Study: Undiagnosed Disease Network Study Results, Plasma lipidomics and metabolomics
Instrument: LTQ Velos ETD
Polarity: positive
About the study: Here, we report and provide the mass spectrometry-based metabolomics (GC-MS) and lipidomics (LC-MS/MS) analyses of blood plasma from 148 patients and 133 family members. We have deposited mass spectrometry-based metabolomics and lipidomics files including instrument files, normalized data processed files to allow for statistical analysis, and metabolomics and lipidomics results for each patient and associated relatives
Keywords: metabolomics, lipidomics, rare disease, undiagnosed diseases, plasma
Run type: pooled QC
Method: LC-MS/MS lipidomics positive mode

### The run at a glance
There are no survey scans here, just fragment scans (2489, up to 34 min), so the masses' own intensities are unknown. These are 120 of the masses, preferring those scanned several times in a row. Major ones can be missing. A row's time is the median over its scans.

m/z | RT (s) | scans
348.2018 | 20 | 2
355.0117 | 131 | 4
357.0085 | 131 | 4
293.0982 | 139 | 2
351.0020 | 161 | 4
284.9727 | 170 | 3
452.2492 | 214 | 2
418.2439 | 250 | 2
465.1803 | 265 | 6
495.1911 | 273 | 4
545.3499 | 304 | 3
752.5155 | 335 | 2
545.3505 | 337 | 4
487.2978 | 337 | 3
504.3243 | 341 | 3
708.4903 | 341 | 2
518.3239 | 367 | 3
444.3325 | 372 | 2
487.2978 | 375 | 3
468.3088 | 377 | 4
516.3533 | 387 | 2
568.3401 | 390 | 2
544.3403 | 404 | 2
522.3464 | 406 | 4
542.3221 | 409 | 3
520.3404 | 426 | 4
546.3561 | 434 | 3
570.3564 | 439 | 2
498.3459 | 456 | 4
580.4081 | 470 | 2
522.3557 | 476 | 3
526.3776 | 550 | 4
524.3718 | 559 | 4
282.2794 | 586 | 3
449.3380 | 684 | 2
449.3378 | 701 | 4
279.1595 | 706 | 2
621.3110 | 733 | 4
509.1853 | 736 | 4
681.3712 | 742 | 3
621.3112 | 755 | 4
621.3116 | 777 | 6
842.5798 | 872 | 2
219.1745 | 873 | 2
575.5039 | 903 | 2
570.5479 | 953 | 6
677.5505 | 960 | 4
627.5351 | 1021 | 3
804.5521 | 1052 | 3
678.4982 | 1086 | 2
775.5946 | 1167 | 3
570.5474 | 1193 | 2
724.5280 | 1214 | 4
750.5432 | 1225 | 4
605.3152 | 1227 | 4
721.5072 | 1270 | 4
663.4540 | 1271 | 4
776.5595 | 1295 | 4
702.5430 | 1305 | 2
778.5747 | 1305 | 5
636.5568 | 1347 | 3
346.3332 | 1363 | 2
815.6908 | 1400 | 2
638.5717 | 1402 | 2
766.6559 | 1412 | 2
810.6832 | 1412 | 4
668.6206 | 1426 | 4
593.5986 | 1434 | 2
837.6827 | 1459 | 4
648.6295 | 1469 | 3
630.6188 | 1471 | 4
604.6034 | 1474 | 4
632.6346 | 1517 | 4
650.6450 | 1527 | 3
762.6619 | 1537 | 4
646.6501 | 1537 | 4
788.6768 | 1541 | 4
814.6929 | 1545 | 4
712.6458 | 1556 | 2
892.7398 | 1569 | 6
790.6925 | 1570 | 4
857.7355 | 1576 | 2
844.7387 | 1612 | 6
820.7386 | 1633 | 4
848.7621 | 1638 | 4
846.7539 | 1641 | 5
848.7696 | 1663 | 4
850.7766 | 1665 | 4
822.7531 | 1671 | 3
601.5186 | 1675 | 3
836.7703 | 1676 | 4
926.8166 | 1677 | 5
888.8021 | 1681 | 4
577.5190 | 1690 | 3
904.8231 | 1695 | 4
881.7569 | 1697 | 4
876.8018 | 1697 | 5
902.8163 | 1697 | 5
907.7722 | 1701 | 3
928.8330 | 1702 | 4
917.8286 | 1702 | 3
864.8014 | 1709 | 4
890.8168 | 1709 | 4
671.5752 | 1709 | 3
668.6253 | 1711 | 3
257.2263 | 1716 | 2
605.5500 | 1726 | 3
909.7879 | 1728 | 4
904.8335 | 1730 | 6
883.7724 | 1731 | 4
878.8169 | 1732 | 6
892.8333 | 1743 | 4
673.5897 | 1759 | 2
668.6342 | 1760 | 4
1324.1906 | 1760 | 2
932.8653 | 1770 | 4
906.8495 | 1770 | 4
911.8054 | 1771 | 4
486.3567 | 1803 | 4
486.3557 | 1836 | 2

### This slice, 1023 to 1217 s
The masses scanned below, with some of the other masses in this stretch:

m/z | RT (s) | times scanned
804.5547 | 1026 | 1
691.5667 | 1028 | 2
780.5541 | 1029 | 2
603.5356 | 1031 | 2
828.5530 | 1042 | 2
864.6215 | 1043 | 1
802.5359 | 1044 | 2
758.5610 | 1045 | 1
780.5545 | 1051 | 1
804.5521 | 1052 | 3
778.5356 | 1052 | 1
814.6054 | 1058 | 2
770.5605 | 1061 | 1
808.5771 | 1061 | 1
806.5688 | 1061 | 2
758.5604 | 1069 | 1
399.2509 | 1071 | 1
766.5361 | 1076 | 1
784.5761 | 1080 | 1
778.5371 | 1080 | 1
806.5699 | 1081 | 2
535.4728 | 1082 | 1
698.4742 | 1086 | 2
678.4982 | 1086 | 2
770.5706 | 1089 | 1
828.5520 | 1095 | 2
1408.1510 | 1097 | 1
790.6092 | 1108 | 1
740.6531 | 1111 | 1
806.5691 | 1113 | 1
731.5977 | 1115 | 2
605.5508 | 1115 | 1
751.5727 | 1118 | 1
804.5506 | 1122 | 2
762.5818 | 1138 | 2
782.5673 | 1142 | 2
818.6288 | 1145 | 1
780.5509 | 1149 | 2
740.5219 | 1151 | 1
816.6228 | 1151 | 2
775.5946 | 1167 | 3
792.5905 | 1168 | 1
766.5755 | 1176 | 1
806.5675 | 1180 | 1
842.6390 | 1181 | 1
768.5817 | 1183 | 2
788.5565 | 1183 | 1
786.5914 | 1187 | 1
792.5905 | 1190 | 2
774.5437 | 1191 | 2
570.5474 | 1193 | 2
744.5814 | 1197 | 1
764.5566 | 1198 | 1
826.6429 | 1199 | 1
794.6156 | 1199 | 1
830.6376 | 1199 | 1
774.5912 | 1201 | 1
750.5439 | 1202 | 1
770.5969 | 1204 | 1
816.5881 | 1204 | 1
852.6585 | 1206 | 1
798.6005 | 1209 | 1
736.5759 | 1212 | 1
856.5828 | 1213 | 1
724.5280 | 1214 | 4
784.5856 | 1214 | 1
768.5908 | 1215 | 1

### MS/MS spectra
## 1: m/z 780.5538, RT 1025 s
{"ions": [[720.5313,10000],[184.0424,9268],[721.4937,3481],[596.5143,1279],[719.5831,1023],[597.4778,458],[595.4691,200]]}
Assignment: Likely the lipid PC 36:5 (C44H78NO8P, [M+H]+).

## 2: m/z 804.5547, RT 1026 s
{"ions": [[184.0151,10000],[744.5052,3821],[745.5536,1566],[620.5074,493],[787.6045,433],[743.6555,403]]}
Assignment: Ion formula probably C46H79NO8P+. This scan alone may not settle the call. (p = 0.84).
Assigned peaks:
745.5536 C45H78O6P+ (loss of CHNO2)
620.5074 C41H66NO3+

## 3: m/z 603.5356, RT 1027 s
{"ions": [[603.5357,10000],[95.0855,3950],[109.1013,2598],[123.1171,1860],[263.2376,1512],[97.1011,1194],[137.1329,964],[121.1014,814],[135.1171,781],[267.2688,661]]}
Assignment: Likely formula C39H72O5 ([M+H-H2O]+, ion C39H71O4+). (p = 0.92). Likely class: Glycerolipids.
Assigned peaks:
603.5357 C39H71O4+ (precursor)
267.2688 C18H35O+
263.2376 C18H31O+
137.1329 C10H17+
135.1171 C10H15+
123.1171 C9H15+
121.1014 C9H13+
109.1013 C8H13+
97.1011 C7H13+
95.0855 C7H11+

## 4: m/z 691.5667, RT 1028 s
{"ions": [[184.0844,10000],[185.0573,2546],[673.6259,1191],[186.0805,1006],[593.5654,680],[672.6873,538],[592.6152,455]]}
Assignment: Reads as inorganic or metal-containing ion. This scan alone may not settle the call. (p = 0.73)

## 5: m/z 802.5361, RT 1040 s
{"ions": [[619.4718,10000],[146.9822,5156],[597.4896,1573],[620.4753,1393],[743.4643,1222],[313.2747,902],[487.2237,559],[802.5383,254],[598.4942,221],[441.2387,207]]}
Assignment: Likely formula C44H78NO8P ([M+Na]+, ion C44H78NNaO8P+). (p = 0.99). Likely class: Glycerophospholipids.
Assigned peaks:
802.5383 C44H78NNaO8P+ (precursor)
743.4643 C41H69NaO8P+ (loss of C3H9N)
597.4896 C39H65O4+
487.2237 C25H37NaO6P+
313.2747 C19H37O3+
146.9822 C2H5NaO4P+

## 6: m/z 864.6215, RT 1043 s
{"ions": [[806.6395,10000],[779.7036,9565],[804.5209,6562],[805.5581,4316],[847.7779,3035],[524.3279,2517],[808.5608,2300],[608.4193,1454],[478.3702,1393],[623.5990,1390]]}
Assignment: Ion formula probably C46H90NO11S+. This scan alone may not settle the call.

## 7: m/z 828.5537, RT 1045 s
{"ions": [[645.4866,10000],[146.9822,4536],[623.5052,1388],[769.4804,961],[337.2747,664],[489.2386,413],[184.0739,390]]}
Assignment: Likely formula C46H80NO8P ([M+Na]+, ion C46H80NNaO8P+). (p = 0.99). Likely class: Glycerophospholipids.
Assigned peaks:
769.4804 C43H71NaO8P+ (loss of C3H9N)
623.5052 C41H67O4+
489.2386 C25H39NaO6P+
337.2747 C21H37O3+
146.9822 C2H5NaO4P+

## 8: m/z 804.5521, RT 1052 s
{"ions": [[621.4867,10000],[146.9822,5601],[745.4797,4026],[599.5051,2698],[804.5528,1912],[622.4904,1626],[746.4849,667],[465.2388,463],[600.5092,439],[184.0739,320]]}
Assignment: Likely formula C44H80NO8P ([M+Na]+, ion C44H80NNaO8P+). (p = 0.93). Likely class: Glycerophospholipids.
Assigned peaks:
804.5528 C44H80NNaO8P+ (precursor)
745.4797 C41H71NaO8P+ (loss of C3H9N)
599.5051 C39H67O4+
146.9822 C2H5NaO4P+

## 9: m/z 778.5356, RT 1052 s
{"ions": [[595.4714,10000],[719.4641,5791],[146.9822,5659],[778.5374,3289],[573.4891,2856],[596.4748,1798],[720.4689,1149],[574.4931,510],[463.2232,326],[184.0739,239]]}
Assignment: Ion formula probably C42H78NNaO8P+. (p = 0.51). Likely class: Glycerophospholipids.
Assigned peaks:
778.5374 C42H78NNaO8P+ (precursor)
719.4641 C39H69NaO8P+ (loss of C3H9N)
573.4891 C37H65O4+
146.9822 C2H5NaO4P+

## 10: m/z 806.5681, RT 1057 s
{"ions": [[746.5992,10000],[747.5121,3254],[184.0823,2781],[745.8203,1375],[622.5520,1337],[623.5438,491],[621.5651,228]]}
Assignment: Ion formula probably C46H81NO8P+. This scan alone may not settle the call.

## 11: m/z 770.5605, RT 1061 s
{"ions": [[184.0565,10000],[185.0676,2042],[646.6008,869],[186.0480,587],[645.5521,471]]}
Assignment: Ion formula probably C43H79NO8P+. The selected precursor is its M+2 isotope peak.

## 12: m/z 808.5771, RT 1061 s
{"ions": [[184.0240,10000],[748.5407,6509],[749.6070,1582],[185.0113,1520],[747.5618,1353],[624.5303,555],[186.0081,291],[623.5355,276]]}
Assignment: Tentatively the lipid PC 38:6 (C46H80NO8P, [M+H]+). The selected precursor is its M+2 isotope peak. (p = 0.63)

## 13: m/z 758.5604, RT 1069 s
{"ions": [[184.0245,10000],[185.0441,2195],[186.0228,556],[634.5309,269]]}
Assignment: Ranked ion formulas (unconfirmed): C42H82NO6P2+, score 0.32.

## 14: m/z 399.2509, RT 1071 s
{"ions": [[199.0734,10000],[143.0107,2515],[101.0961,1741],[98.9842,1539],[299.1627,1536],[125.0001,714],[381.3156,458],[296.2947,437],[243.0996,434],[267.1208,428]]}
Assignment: [M+H]+ of C18H39O7P. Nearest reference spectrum Tri(butoxyethyl)phosphate, CCCCOCCOP(=O)(OCCOCCCC)OCCOCCCC; the fit is partial, so an isomer is as likely. (Organic acids and derivatives / Organic phosphoric acids and derivatives).
Assigned peaks:
299.1627 C12H28O6P+
243.0996 C8H20O6P+
199.0734 C6H16O5P+
143.0107 C2H8O5P+
125.0001 C2H6O4P+

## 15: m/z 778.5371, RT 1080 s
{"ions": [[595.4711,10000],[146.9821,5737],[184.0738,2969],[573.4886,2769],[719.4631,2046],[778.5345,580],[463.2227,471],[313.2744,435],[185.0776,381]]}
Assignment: Ion formula probably C42H78NNaO8P+. (p = 0.51). Likely class: Glycerophospholipids.
Assigned peaks:
778.5345 C42H78NNaO8P+ (precursor)
719.4631 C39H69NaO8P+ (loss of C3H9N)
463.2227 C23H37NaO6P+
313.2744 C19H37O3+
146.9821 C2H5NaO4P+

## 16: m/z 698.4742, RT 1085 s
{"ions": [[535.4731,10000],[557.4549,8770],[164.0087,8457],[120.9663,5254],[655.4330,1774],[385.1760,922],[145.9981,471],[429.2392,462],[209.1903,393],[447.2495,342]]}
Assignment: Likely formula C36H70NO8P ([M+Na]+, ion C36H70NNaO8P+). (p = 0.99). Likely class: Glycerophospholipids.
Assigned peaks:
655.4330 C34H65NaO8P+ (loss of C2H5N)
557.4549 C34H62NaO4+
535.4731 C34H63O4+
385.1760 C17H31NaO6P+
164.0087 C2H8NNaO4P+
145.9981 C2H6NNaO3P+

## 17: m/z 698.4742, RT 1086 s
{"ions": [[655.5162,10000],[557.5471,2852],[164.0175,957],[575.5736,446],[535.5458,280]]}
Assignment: The ion is C36H70NNaO8P+. This scan alone may not settle the call. Some main peaks are unassigned, so the spectrum may be mixed.

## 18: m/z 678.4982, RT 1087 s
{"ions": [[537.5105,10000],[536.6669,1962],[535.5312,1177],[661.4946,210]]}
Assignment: Reads as inorganic or metal-containing ion. This scan alone may not settle the call. (p = 0.69)

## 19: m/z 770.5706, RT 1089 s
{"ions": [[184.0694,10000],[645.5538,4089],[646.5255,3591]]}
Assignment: The ion is C43H81NO8P+.

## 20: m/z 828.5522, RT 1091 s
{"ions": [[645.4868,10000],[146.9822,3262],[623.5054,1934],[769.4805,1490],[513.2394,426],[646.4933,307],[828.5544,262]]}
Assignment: Likely formula C46H80NO8P ([M+Na]+, ion C46H80NNaO8P+). (p = 0.98). Likely class: Glycerophospholipids.
Assigned peaks:
828.5544 C46H80NNaO8P+ (precursor)
769.4805 C43H71NaO8P+ (loss of C3H9N)
623.5054 C41H67O4+
513.2394 C27H39NaO6P+
146.9822 C2H5NaO4P+

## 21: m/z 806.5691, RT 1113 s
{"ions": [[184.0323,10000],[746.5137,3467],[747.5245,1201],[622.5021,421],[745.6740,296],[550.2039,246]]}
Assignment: Likely formula C46H80NO8P ([M+H]+, ion C46H81NO8P+). (p = 0.92). Likely class: Glycerophospholipids. This scan alone may not settle the call.
Assigned peaks:
746.5137 C43H73NO7P+ (loss of C3H8O)

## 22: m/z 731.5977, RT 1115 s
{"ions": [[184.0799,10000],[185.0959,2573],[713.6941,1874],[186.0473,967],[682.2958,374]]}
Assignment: Ion formula probably C41H82N2O6P+. The selected precursor is its M+2 isotope peak.

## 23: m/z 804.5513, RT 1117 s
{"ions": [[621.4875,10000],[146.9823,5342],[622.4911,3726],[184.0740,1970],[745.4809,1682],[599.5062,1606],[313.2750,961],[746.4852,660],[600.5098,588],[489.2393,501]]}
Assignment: Likely formula C44H80NO8P ([M+Na]+, ion C44H80NNaO8P+). (p = 0.93). Likely class: Glycerophospholipids.
Assigned peaks:
745.4809 C41H71NaO8P+ (loss of C3H9N)
599.5062 C39H67O4+
489.2393 C25H39NaO6P+
313.2750 C19H37O3+
146.9823 C2H5NaO4P+

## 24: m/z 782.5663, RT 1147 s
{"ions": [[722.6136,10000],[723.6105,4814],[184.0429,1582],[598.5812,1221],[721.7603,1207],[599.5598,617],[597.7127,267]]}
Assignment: Ion formula probably C44H81NO8P+. This scan alone may not settle the call. Some main peaks are unassigned, so the spectrum may be mixed.

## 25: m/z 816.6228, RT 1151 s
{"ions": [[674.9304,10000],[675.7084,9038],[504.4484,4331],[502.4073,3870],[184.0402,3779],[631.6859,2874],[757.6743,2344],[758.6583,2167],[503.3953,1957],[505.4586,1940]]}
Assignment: Ion formula probably C44H87N3O8P+. Another ion of the same compound would help confirm this. Some main peaks are unassigned, so the spectrum may be mixed.

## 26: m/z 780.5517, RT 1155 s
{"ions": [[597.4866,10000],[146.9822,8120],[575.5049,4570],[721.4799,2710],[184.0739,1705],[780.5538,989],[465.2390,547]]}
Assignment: Likely formula C42H80NO8P ([M+Na]+, ion C42H80NNaO8P+). (p = 0.83). Likely class: Glycerophospholipids.
Assigned peaks:
780.5538 C42H80NNaO8P+ (precursor)
721.4799 C39H71NaO8P+ (loss of C3H9N)
575.5049 C37H67O4+
465.2390 C23H39NaO6P+
146.9822 C2H5NaO4P+

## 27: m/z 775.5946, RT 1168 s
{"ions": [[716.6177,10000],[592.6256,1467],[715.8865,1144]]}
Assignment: Ion formula probably C42H84N2O8P+. This scan alone may not settle the call.

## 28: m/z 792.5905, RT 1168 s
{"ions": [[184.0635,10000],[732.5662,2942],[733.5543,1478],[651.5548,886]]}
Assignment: Ion formula probably C46H83NO7P+. This scan alone may not settle the call.

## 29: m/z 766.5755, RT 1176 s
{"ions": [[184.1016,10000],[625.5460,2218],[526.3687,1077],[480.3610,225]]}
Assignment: Ion formula probably C44H81NO7P+. This scan alone may not settle the call. (p = 0.77).
Assigned peaks:
526.3687 C29H53NO5P+

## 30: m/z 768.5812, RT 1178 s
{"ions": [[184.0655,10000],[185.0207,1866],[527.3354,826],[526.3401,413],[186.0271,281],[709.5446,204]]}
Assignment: Ion formula probably C44H81NO7P+. The selected precursor is its M+2 isotope peak. (p = 0.68)

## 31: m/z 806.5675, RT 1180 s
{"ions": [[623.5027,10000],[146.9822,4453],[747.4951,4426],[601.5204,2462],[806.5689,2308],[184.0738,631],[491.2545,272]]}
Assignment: Ion formula probably C44H82NNaO8P+. (p = 0.73). Likely class: Glycerophospholipids. This scan alone may not settle the call.
Assigned peaks:
806.5689 C44H82NNaO8P+ (precursor)
747.4951 C41H73NaO8P+ (loss of C3H9N)
601.5204 C39H69O4+
146.9822 C2H5NaO4P+

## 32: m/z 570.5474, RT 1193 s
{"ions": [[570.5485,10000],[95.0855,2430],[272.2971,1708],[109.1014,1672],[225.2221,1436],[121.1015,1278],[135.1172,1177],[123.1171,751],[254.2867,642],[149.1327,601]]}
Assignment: Fragments with one fitting formula: 149.1327 C11H17+, 135.1172 C10H15+, 123.1171 C9H15+, 121.1015 C9H13+, 109.1014 C8H13+, 95.0855 C7H11+.

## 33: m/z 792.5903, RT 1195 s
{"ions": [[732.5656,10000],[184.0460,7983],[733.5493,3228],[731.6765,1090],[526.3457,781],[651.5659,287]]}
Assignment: Ion formula probably C46H83NO7P+. This scan alone may not settle the call.

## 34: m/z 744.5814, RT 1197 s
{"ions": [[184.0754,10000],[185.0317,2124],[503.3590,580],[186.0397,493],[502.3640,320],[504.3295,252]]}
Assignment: Tentatively the lipid PC O-34:3 (C42H80NO7P, [M+H]+). The selected precursor is its M+2 isotope peak. (p = 0.61)

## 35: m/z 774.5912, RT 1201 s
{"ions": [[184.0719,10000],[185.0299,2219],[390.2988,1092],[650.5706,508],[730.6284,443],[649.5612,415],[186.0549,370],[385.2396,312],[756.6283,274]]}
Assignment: Ion formula probably C43H83NO8P+. The selected precursor is its M+2 isotope peak.

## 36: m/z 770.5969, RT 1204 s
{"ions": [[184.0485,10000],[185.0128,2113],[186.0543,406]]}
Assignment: Ion formula probably C44H83NO7P+. The selected precursor is its M+2 isotope peak.

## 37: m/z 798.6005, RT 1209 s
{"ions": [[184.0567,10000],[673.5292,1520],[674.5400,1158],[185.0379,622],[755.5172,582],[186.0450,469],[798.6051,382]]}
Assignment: The ion is C45H85NO8P+. This scan alone may not settle the call.

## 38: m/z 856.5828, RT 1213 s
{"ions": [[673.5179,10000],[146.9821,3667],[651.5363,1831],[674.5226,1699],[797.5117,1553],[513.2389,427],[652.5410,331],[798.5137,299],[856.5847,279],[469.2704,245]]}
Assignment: Tentatively the lipid PC 40:6 (C48H84NO8P, [M+Na]+). (p = 0.61).
Assigned peaks:
856.5847 C48H84NNaO8P+ (precursor)
797.5117 C45H75NaO8P+ (loss of C3H9N)
651.5363 C43H71O4+
513.2389 C27H39NaO6P+
146.9821 C2H5NaO4P+

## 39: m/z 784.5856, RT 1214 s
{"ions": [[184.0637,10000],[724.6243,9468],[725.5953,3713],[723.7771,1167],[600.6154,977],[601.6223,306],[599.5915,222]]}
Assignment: Ion formula probably C44H83NO8P+.

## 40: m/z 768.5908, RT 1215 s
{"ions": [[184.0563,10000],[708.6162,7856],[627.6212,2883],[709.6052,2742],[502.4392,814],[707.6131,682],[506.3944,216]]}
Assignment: Ion formula probably C44H83NO7P+. This scan alone may not settle the call.

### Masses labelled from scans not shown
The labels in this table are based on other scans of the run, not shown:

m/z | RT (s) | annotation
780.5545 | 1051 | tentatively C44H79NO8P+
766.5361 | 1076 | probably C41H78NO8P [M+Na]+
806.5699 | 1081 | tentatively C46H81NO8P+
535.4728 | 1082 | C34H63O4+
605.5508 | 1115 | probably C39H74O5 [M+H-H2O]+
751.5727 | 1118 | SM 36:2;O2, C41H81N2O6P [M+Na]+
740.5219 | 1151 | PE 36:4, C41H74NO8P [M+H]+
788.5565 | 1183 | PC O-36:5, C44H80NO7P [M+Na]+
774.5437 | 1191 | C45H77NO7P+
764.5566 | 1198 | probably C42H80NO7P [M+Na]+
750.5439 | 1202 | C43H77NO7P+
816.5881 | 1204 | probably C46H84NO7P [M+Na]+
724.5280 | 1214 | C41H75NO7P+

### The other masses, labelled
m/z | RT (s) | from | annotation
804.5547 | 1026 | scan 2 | tentatively C46H79NO8P+
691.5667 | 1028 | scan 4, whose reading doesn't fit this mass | not assigned
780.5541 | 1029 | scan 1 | likely PC 36:5, C44H78NO8P [M+H]+
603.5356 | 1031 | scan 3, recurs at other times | probably C39H72O5 [M+H-H2O]+ (perhaps background, or a peak's tail)
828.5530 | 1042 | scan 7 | probably C46H80NO8P [M+Na]+
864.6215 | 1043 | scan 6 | tentatively C46H90NO11S+
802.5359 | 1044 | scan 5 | probably C44H78NO8P [M+Na]+
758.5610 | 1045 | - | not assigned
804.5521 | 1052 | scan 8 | probably C44H80NO8P [M+Na]+
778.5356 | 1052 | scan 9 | tentatively C42H78NNaO8P+
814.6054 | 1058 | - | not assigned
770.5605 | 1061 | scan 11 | perhaps an isotope peak of C43H79NO8P+
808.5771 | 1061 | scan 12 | perhaps an isotope peak of C46H81NO8P+
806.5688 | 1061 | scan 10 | tentatively C46H81NO8P+
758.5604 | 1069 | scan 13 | not assigned
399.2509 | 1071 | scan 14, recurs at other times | tentatively Tri(butoxyethyl)phosphate or an isomer, C18H39O7P [M+H]+, usually a lab contaminant (perhaps background, or a peak's tail)
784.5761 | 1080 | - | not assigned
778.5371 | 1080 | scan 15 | tentatively C42H78NNaO8P+
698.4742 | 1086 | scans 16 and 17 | probably C36H70NO8P [M+Na]+
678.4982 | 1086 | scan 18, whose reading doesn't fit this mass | not assigned
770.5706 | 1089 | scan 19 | probably C43H81NO8P+
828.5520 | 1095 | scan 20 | probably C46H80NO8P [M+Na]+
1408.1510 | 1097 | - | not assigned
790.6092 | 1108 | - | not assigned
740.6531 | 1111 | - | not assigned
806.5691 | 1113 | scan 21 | probably C46H80NO8P [M+H]+
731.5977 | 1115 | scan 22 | perhaps an isotope peak of C41H82N2O6P+
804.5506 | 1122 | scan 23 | probably C44H80NO8P [M+Na]+
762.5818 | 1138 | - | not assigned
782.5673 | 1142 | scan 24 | tentatively C44H81NO8P+ (the spectrum may be mixed)
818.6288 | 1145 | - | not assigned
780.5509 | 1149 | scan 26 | probably C42H80NO8P [M+Na]+
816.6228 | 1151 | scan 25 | tentatively C44H87N3O8P+ (the spectrum may be mixed)
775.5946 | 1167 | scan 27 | tentatively C42H84N2O8P+
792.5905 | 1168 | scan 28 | tentatively C46H83NO7P+
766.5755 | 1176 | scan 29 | tentatively C44H81NO7P+
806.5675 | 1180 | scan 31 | tentatively C44H82NNaO8P+
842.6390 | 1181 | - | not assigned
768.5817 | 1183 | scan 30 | perhaps an isotope peak of C44H81NO7P+
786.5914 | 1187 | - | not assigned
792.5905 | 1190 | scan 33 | tentatively C46H83NO7P+
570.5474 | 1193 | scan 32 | not assigned
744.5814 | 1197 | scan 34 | perhaps an isotope peak of C42H81NO7P+
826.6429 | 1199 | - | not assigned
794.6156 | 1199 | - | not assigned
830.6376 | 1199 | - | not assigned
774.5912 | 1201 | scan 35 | perhaps an isotope peak of C43H83NO8P+
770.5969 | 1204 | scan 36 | perhaps an isotope peak of C44H83NO7P+
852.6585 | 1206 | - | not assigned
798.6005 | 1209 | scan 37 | probably C45H85NO8P+
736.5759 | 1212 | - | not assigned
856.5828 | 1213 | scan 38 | tentatively PC 40:6, C48H84NO8P [M+Na]+
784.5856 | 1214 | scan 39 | tentatively C44H83NO8P+
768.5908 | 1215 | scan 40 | tentatively C44H83NO7P+